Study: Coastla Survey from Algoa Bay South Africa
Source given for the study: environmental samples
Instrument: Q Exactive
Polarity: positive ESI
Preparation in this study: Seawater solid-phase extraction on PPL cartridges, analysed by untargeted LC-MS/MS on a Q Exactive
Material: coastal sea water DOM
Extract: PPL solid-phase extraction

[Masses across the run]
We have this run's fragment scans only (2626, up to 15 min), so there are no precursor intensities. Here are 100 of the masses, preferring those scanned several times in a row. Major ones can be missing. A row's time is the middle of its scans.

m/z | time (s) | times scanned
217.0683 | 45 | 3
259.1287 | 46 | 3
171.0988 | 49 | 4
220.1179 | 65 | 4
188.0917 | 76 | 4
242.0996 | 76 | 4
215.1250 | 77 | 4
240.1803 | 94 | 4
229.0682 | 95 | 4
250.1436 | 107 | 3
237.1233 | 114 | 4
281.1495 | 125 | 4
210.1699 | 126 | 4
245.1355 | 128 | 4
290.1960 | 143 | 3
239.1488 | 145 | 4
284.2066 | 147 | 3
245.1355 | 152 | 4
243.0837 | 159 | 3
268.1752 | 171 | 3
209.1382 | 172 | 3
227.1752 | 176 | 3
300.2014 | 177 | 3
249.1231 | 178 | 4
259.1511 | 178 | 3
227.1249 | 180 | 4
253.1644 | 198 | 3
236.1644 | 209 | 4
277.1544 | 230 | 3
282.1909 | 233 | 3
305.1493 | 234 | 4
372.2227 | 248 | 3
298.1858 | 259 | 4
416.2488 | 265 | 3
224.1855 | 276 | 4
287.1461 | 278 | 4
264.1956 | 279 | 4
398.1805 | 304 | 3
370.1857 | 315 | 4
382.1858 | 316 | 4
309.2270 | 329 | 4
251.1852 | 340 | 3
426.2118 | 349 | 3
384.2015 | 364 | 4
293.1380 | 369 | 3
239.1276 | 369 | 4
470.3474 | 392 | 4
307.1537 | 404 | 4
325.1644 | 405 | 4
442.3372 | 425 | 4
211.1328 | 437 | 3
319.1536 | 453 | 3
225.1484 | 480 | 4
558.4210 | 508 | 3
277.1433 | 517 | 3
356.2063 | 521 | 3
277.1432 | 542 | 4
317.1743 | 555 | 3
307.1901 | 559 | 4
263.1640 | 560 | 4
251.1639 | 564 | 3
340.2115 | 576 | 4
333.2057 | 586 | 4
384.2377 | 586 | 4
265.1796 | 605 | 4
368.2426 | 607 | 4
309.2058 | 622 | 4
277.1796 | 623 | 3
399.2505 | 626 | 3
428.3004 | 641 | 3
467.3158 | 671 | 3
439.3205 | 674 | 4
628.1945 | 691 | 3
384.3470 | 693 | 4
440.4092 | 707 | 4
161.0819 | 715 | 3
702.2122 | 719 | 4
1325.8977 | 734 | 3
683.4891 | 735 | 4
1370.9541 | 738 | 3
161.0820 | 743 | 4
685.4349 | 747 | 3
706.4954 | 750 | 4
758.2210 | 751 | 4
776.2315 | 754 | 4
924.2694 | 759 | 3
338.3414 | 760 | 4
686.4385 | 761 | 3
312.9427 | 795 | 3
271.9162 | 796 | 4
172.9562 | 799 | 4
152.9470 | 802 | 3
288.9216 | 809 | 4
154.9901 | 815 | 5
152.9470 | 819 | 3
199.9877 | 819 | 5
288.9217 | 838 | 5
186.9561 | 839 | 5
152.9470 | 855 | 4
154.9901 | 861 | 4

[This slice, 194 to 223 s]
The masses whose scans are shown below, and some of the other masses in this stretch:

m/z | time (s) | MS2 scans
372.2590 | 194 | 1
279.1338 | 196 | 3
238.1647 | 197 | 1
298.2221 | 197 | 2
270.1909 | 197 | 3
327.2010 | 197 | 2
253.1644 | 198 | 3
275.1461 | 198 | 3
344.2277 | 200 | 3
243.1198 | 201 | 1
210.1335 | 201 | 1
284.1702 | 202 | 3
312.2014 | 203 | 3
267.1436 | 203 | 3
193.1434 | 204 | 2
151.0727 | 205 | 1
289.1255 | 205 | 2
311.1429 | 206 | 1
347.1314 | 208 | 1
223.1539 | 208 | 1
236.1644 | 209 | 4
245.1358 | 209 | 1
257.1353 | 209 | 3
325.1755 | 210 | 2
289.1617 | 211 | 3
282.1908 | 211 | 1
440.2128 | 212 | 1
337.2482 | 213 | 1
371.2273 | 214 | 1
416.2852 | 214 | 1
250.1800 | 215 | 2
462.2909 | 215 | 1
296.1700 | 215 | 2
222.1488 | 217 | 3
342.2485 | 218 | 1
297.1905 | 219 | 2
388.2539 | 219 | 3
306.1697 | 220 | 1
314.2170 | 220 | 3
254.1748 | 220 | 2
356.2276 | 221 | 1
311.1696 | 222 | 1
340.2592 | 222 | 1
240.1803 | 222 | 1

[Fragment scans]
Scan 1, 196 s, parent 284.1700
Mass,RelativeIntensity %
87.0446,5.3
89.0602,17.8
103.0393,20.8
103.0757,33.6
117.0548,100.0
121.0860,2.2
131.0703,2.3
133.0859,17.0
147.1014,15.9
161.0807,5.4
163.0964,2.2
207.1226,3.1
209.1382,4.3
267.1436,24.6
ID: Tentatively COC(=O)COCCOCCOCCOCCO (C11H22O7, [M+NH4]+).
Chance of each structure for C11H22O7 [M+NH4]+: COC(=O)COCCOCCOCCOCCO: 0.67; something else: 0.33
Peaks: m/z 87.0446 C4H7O2+; m/z 89.0602 C4H9O2+; m/z 103.0393 C4H7O3+; m/z 103.0757 C5H11O2+; m/z 117.0548 C5H9O3+; m/z 147.1014 C7H15O3+; m/z 209.1382 C9H21O5+; m/z 267.1436 C11H23O7+

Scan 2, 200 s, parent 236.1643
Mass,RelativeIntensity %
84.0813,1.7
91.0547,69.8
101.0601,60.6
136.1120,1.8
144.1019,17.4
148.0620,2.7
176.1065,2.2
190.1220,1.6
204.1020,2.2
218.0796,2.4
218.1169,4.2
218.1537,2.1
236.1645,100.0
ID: Ion formula C14H22NO2+; adduct and structure open.
Chance of each structure: benzyl-(4-methoxy-4-oxobutyl)-dimethylazanium, COC(=O)CCC[N+](C)(C)Cc1ccccc1 as [M]+: 0.24; 5-(1-phenylpropan-2-ylamino)pentanoic acid, CC(Cc1ccccc1)NCCCCC(=O)O as [M+H]+: 0.05; something else: 0.71
Peaks: m/z 91.0547 C7H7+; m/z 101.0601 C5H9O2+; m/z 144.1019 C7H14NO2+; m/z 236.1645 C14H22NO2+ precursor

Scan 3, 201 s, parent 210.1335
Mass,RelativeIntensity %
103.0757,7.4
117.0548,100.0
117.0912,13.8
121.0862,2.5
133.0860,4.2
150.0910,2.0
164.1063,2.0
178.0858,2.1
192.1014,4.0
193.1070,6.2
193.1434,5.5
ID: Ion formula C8H20NO5+; adduct and structure open.
Peaks: m/z 103.0757 C5H11O2+; m/z 117.0548 C5H9O3+; m/z 117.0912 C6H13O2+; m/z 193.1070 C8H17O5+

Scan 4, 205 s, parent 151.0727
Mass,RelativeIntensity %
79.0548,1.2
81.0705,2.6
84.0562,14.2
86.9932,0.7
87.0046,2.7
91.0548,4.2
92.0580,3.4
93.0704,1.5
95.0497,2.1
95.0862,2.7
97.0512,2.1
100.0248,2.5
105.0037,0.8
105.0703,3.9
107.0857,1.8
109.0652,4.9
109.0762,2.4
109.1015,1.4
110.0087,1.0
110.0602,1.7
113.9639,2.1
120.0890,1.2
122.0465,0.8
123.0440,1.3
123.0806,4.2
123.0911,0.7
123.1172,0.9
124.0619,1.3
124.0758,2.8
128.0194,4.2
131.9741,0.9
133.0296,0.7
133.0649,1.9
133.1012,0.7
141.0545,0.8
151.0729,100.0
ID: Best ion formula, uncertain: C5H7N6+. Possibly formed in the source.

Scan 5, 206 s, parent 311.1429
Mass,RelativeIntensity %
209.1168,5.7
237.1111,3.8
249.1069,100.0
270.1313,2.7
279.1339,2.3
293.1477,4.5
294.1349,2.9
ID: Best ion formula, uncertain: C10H20N6NaO4+. This ion alone may not settle the call.
Peaks: m/z 249.1069 C8H14N6NaO2+

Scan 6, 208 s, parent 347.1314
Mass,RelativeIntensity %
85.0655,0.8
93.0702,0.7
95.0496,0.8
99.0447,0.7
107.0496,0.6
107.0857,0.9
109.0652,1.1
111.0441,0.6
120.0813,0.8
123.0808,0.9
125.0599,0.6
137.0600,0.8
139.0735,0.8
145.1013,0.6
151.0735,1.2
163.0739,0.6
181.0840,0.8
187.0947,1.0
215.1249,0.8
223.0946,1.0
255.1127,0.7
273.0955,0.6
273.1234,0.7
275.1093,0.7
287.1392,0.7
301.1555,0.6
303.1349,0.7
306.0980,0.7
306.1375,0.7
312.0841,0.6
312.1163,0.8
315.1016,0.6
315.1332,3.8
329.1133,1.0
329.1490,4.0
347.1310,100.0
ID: Fragments with one fitting formula: 145.1013 C11H13+, 137.0600 C8H9O2+, 125.0599 C7H9O2+, 123.0808 C8H11O+, 120.0813 C8H10N+, 111.0441 C6H7O2+, 109.0652 C7H9O+, 107.0857 C8H11+, 107.0496 C7H7O+, 95.0496 C6H7O+, 93.0702 C7H9+. Commonly read as 120.0813 (phenylalanine immonium), though other structures fit.

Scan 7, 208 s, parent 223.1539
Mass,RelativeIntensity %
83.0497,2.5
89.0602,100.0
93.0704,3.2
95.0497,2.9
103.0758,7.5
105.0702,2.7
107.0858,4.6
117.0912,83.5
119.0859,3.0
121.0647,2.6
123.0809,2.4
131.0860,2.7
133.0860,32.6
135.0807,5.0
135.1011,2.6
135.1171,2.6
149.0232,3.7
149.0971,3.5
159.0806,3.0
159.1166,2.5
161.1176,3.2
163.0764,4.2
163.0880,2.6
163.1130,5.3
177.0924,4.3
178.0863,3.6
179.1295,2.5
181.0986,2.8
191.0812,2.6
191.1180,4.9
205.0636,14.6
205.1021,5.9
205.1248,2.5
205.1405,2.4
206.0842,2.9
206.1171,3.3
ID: Tentatively 3,6,9,12-Tetraoxatetradecan-1-ol, CCOCCOCCOCCOCCO (C10H22O5, [M+H]+). Likely class: Organooxygen compounds.
Chance of each structure for C10H22O5 [M+H]+: 3,6,9,12-Tetraoxatetradecan-1-ol, CCOCCOCCOCCOCCO: 0.57; something else: 0.43
Peaks: m/z 89.0602 C4H9O2+; m/z 103.0758 C5H11O2+; m/z 107.0858 C8H11+; m/z 117.0912 C6H13O2+; m/z 135.0807 C9H11O+

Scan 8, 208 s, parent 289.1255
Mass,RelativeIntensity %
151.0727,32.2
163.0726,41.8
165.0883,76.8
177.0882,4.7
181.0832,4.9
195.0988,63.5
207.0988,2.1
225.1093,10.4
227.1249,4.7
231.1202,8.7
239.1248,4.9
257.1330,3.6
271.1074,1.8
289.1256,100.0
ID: Elutes with scan 1, and the two masses fit one molecule, C11H22O7, as [M+NH4]+ there and [M+Na]+ here. The ion is then C11H22NaO7+.
Peaks: m/z 151.0727 C7H12NaO2+; m/z 165.0883 C8H14NaO2+; m/z 181.0832 C8H14NaO3+; m/z 195.0988 C9H16NaO3+; m/z 225.1093 C10H18NaO4+; m/z 227.1249 C10H20NaO4+; m/z 231.1202 C9H20NaO5+; m/z 289.1256 C11H22NaO7+ precursor

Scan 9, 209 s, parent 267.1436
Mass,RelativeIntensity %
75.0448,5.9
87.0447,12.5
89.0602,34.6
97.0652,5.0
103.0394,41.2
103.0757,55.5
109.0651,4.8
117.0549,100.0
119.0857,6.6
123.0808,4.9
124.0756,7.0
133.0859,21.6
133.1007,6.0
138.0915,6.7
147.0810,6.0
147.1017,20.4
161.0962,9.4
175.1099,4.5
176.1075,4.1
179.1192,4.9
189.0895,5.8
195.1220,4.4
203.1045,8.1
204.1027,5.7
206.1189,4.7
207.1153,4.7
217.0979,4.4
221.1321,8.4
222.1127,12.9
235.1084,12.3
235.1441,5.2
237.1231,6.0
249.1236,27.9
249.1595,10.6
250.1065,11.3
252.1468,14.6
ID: This mass peaks at the same time as that of scan 1, and together they fit one molecule, C11H22O7, as [M+NH4]+ there and [M+H]+ here. So this ion is probably C11H23O7+.
Peaks: m/z 75.0448 C3H7O2+; m/z 87.0447 C4H7O2+; m/z 89.0602 C4H9O2+; m/z 97.0652 C6H9O+; m/z 103.0394 C4H7O3+; m/z 103.0757 C5H11O2+; m/z 109.0651 C7H9O+; m/z 117.0549 C5H9O3+; m/z 119.0857 C9H11+; m/z 123.0808 C8H11O+; m/z 147.0810 C10H11O+; m/z 147.1017 C7H15O3+; m/z 195.1220 C8H19O5+

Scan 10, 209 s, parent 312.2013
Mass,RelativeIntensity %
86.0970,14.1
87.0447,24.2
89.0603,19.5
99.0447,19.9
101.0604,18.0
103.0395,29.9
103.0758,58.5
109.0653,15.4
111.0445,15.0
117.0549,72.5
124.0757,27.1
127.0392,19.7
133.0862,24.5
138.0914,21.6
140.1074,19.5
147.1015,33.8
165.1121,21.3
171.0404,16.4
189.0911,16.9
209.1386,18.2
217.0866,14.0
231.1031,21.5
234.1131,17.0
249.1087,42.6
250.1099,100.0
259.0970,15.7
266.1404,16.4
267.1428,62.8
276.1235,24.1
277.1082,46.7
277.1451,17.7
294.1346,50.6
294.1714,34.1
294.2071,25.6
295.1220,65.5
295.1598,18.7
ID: Best ion formula, uncertain: C13H30NO7+.

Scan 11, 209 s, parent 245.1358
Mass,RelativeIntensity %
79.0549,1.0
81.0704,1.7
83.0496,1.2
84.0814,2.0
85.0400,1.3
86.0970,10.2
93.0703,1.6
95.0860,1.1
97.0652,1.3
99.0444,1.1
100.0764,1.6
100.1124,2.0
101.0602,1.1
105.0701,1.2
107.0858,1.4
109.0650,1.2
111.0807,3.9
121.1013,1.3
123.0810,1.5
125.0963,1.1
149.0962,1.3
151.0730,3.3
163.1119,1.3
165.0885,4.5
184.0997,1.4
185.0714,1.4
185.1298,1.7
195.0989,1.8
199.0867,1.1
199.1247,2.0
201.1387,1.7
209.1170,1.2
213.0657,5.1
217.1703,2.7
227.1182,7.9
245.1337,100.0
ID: Comes out with scan 7, and the two masses fit one molecule, C10H22O5, as [M+H]+ there and [M+Na]+ here. Without that clue: Fragments with one fitting formula: 121.1013 C9H13+, 107.0858 C8H11+, 105.0701 C8H9+, 100.1124 C6H14N+, 95.0860 C7H11+, 93.0703 C7H9+, 85.0400 C3H5N2O+, 81.0704 C6H9+.

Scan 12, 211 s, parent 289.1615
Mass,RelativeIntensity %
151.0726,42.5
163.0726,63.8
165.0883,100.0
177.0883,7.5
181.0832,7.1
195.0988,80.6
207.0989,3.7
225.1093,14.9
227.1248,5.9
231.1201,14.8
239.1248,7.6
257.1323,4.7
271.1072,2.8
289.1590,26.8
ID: Best ion formula, uncertain: C10H21N6O4+.

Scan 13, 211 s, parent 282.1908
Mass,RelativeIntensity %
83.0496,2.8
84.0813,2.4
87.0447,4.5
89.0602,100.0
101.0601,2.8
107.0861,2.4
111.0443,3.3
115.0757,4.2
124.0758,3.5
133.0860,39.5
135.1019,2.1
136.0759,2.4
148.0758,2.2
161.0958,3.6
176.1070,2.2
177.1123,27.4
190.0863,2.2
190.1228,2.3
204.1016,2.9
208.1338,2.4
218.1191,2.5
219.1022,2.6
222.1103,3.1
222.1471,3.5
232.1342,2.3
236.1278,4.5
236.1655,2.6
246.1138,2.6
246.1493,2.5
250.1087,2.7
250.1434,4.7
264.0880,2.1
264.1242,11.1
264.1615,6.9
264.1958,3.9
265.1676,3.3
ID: Likely formula C12H24O6 ([M+NH4]+, ion C12H28NO6+).
Chance of each structure for C12H24O6 [M+NH4]+: 18-Crown-6, C1COCCOCCOCCOCCOCCO1: 0.12; something else: 0.88
Peaks: m/z 87.0447 C4H7O2+; m/z 89.0602 C4H9O2+; m/z 115.0757 C6H11O2+; m/z 177.1123 C8H17O4+

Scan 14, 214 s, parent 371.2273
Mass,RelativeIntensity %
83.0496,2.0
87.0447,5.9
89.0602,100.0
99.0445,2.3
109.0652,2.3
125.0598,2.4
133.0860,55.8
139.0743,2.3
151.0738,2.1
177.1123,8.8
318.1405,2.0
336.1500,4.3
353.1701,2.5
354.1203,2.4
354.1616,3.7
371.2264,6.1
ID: Likely Octaethylene glycol, OCCOCCOCCOCCOCCOCCOCCOCCO (C16H34O9, [M+H]+). Likely class: Organooxygen compounds.
Chance of each structure for C16H34O9 [M+H]+: Octaethylene glycol, OCCOCCOCCOCCOCCOCCOCCOCCO: 0.89; something else: 0.11
Peaks: m/z 87.0447 C4H7O2+; m/z 89.0602 C4H9O2+ from *CCOCCO; m/z 177.1123 C8H17O4+ from *CCOCCOCCOCCO; m/z 371.2264 C16H35O9+ precursor

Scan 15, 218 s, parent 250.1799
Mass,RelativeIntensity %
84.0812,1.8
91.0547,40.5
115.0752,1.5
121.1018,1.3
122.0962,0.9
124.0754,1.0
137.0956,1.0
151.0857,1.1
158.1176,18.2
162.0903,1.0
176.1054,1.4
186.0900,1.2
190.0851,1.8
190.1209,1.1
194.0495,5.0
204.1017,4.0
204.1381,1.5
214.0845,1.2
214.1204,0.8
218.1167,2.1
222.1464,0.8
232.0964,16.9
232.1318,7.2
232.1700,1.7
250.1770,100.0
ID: Fragments with one fitting formula: 158.1176 C8H16NO2+, 91.0547 C7H7+. Commonly read as 91.0547 (benzyl or tropylium), though other structures fit.

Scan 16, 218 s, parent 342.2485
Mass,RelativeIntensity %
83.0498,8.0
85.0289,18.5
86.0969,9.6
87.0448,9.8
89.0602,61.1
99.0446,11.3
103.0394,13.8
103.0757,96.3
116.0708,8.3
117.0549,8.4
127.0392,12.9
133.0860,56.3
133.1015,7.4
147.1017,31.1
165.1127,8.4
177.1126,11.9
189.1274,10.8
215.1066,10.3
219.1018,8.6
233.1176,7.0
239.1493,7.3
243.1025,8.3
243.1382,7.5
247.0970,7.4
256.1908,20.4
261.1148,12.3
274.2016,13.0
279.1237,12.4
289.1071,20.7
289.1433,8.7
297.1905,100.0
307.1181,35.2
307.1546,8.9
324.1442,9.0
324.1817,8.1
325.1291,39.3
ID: Probably not a sample metabolite as such: magnesium adduct ion, MgC17H36NO4+.

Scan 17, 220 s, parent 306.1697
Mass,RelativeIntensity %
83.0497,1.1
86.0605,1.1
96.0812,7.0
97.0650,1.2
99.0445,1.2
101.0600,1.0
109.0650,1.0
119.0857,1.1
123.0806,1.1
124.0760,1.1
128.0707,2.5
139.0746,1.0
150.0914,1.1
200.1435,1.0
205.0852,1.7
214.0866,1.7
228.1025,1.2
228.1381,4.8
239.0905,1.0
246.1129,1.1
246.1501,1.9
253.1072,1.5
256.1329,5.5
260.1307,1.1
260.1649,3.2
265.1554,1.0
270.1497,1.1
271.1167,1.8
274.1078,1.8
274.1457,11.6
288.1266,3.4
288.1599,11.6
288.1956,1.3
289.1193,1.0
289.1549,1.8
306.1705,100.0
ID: Likely formula C17H23NO4 ([M+H]+, ion C17H24NO4+).
Peaks: m/z 83.0497 C5H7O+; m/z 86.0605 C4H8NO+; m/z 96.0812 C6H10N+; m/z 97.0650 C6H9O+; m/z 99.0445 C5H7O2+; m/z 101.0600 C5H9O2+; m/z 109.0650 C7H9O+; m/z 119.0857 C9H11+; m/z 123.0806 C8H11O+; m/z 124.0760 C7H10NO+; m/z 128.0707 C6H10NO2+; m/z 139.0746 C8H11O2+; m/z 150.0914 C9H12NO+; m/z 200.1435 C14H18N+; m/z 205.0852 C12H13O3+; m/z 228.1025 C14H14NO2+; m/z 228.1381 C15H18NO+; m/z 246.1129 C14H16NO3+; m/z 256.1329 C16H18NO2+; m/z 260.1649 C16H22NO2+; m/z 270.1497 C17H20NO2+; m/z 288.1599 C17H22NO3+; m/z 306.1705 C17H24NO4+ precursor

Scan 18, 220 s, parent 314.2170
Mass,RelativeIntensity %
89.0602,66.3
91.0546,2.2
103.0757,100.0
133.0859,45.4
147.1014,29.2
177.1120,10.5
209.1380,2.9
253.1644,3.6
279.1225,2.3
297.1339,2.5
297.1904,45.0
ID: Likely hexaethylene glycol monomethyl ether, COCCOCCOCCOCCOCCOCCO (C13H28O7, [M+NH4]+). Likely class: Organooxygen compounds.
Chance of each structure for C13H28O7 [M+NH4]+: hexaethylene glycol monomethyl ether, COCCOCCOCCOCCOCCOCCO: 0.80; something else: 0.20
Peaks: m/z 89.0602 C4H9O2+; m/z 103.0757 C5H11O2+ from *CCOCCOC; m/z 147.1014 C7H15O3+ from *CCOCCOCCOC; m/z 297.1904 C13H29O7+

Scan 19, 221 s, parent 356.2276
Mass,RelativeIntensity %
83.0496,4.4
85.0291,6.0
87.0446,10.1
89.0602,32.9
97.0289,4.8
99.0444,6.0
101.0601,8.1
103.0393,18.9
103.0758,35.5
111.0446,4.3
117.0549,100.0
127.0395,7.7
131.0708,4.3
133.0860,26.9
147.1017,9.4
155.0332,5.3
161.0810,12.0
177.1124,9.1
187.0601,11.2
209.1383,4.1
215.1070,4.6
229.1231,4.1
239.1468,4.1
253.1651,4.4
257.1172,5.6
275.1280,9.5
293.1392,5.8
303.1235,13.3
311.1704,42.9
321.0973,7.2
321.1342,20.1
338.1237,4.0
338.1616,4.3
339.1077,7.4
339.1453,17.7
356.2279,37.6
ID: Likely formula C15H30O8 ([M+NH4]+, ion C15H34NO8+).
Chance of each structure for C15H30O8 [M+NH4]+: COCCOCCOCCOCCOCCOCCC(=O)OC: 0.29; something else: 0.71
Peaks: m/z 83.0496 C5H7O+; m/z 85.0291 C4H5O2+; m/z 87.0446 C4H7O2+; m/z 89.0602 C4H9O2+; m/z 97.0289 C5H5O2+; m/z 99.0444 C5H7O2+; m/z 101.0601 C5H9O2+; m/z 103.0393 C4H7O3+; m/z 103.0758 C5H11O2+; m/z 111.0446 C6H7O2+; m/z 117.0549 C5H9O3+; m/z 127.0395 C6H7O3+; m/z 131.0708 C6H11O3+; m/z 147.1017 C7H15O3+; m/z 155.0332 C7H7O4+; m/z 161.0810 C7H13O4+; m/z 177.1124 C8H17O4+; m/z 187.0601 C8H11O5+; m/z 209.1383 C9H21O5+; m/z 253.1651 C11H25O6+; m/z 311.1704 C13H27O8+; m/z 356.2279 C15H34NO8+ precursor

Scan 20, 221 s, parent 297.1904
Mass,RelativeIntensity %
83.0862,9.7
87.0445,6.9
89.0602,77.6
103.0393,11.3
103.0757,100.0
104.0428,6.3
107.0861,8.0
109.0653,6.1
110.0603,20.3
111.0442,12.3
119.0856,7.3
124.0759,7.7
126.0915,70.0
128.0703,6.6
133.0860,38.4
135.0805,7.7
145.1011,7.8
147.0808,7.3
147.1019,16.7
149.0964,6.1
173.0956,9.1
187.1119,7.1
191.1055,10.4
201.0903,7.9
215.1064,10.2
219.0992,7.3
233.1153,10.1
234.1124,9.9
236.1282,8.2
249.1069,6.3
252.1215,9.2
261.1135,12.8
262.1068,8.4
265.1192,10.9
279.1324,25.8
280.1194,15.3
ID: Appears at about the same time as scan 18, and the two masses fit one molecule, C13H28O7, as [M+NH4]+ there and [M+H]+ here. Without that clue: Fragments with one fitting formula: 149.0964 C10H13O+, 147.1019 C7H15O3+, 128.0703 C6H10NO2+, 126.0915 C7H12NO+, 124.0759 C7H10NO+, 111.0442 C6H7O2+, 110.0603 C6H8NO+, 109.0653 C7H9O+, 107.0861 C8H11+, 103.0757 C5H11O2+, 89.0602 C4H9O2+, 87.0445 C4H7O2+. Commonly read as 89.0602 (polyethylene glycol unit), though other structures fit.

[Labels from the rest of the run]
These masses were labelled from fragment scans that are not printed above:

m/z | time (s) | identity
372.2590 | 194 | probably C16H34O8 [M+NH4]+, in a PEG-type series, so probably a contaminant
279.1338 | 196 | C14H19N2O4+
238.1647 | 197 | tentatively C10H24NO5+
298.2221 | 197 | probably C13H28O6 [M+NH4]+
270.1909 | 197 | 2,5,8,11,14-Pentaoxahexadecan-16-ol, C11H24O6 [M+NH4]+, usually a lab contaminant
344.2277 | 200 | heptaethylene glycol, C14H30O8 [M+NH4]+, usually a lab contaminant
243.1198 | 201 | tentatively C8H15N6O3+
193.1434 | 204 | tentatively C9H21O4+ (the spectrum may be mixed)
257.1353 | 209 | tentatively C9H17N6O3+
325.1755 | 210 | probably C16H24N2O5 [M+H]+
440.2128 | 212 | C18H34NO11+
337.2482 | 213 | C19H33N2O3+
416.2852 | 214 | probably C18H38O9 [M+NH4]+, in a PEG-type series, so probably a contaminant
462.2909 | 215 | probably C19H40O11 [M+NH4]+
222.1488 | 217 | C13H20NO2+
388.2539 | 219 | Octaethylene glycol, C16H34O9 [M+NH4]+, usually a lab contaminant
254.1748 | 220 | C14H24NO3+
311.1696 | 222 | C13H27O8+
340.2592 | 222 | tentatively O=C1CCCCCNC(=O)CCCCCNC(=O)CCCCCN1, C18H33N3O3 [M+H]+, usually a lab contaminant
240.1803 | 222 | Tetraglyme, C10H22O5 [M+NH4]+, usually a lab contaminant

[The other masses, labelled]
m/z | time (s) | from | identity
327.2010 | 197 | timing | probably [M+H]+ of the molecule that gives 344.2277 (heptaethylene glycol), usually a lab contaminant
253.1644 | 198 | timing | probably [M+H]+ of the molecule that gives 270.1909 (2,5,8,11,14-Pentaoxahexadecan-16-ol), usually a lab contaminant
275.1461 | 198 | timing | probably [M+Na]+ of the molecule that gives 270.1909 (2,5,8,11,14-Pentaoxahexadecan-16-ol), usually a lab contaminant
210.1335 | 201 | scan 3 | C8H20NO5+
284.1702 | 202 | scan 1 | tentatively COC(=O)COCCOCCOCCOCCO, C11H22O7 [M+NH4]+, usually a lab contaminant
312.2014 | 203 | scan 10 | tentatively C13H30NO7+
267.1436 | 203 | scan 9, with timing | probably [M+H]+ of the molecule that gives 284.1702 (tentatively COC(=O)COCCOCCOCCOCCO), usually a lab contaminant
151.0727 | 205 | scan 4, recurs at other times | tentatively C5H7N6+ (perhaps background, or a peak's tail)
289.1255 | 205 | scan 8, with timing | probably [M+Na]+ of the molecule that gives 284.1702 (tentatively COC(=O)COCCOCCOCCOCCO), usually a lab contaminant
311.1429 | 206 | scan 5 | tentatively C10H20N6NaO4+
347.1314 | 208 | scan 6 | unlabelled
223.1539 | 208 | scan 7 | tentatively 3,6,9,12-Tetraoxatetradecan-1-ol, C10H22O5 [M+H]+, usually a lab contaminant
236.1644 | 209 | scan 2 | C14H22NO2+
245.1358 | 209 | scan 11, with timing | probably [M+Na]+ of the molecule that gives 223.1539 (tentatively 3,6,9,12-Tetraoxatetradecan-1-ol), usually a lab contaminant
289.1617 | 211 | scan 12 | tentatively C10H21N6O4+
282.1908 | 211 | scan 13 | probably C12H24O6 [M+NH4]+
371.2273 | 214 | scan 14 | likely Octaethylene glycol, C16H34O9 [M+H]+, usually a lab contaminant
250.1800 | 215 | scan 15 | unlabelled
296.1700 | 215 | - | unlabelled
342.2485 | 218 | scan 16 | probably a magnesium adduct ion
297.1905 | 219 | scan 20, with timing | probably [M+H]+ of the molecule that gives 314.2170 (likely hexaethylene glycol monomethyl ether), usually a lab contaminant
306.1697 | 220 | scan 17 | probably C17H23NO4 [M+H]+
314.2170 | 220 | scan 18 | likely hexaethylene glycol monomethyl ether, C13H28O7 [M+NH4]+, usually a lab contaminant
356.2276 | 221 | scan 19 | probably C15H30O8 [M+NH4]+

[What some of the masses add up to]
- At 197 s, 3 masses probably come from one molecule, 2,5,8,11,14-Pentaoxahexadecan-16-ol (C11H24O6), usually a lab contaminant: 270.1909 [M+NH4]+, 253.1644 [M+H]+ and 275.1461 [M+Na]+.
- At 200 s, 2 masses probably come from one molecule, heptaethylene glycol (C14H30O8), usually a lab contaminant: 344.2277 [M+NH4]+ and 327.2010 [M+H]+.
- At 202 s, 3 masses probably come from one molecule, tentatively COC(=O)COCCOCCOCCOCCO (C11H22O7), usually a lab contaminant: 284.1702 [M+NH4]+, 267.1436 [M+H]+ and 289.1255 [M+Na]+.
- At 208 s, 2 masses probably come from one molecule, tentatively 3,6,9,12-Tetraoxatetradecan-1-ol (C10H22O5), usually a lab contaminant: 223.1539 [M+H]+ and 245.1358 [M+Na]+.
- At 220 s, 2 masses probably come from one molecule, likely hexaethylene glycol monomethyl ether (C13H28O7), usually a lab contaminant: 314.2170 [M+NH4]+ and 297.1905 [M+H]+.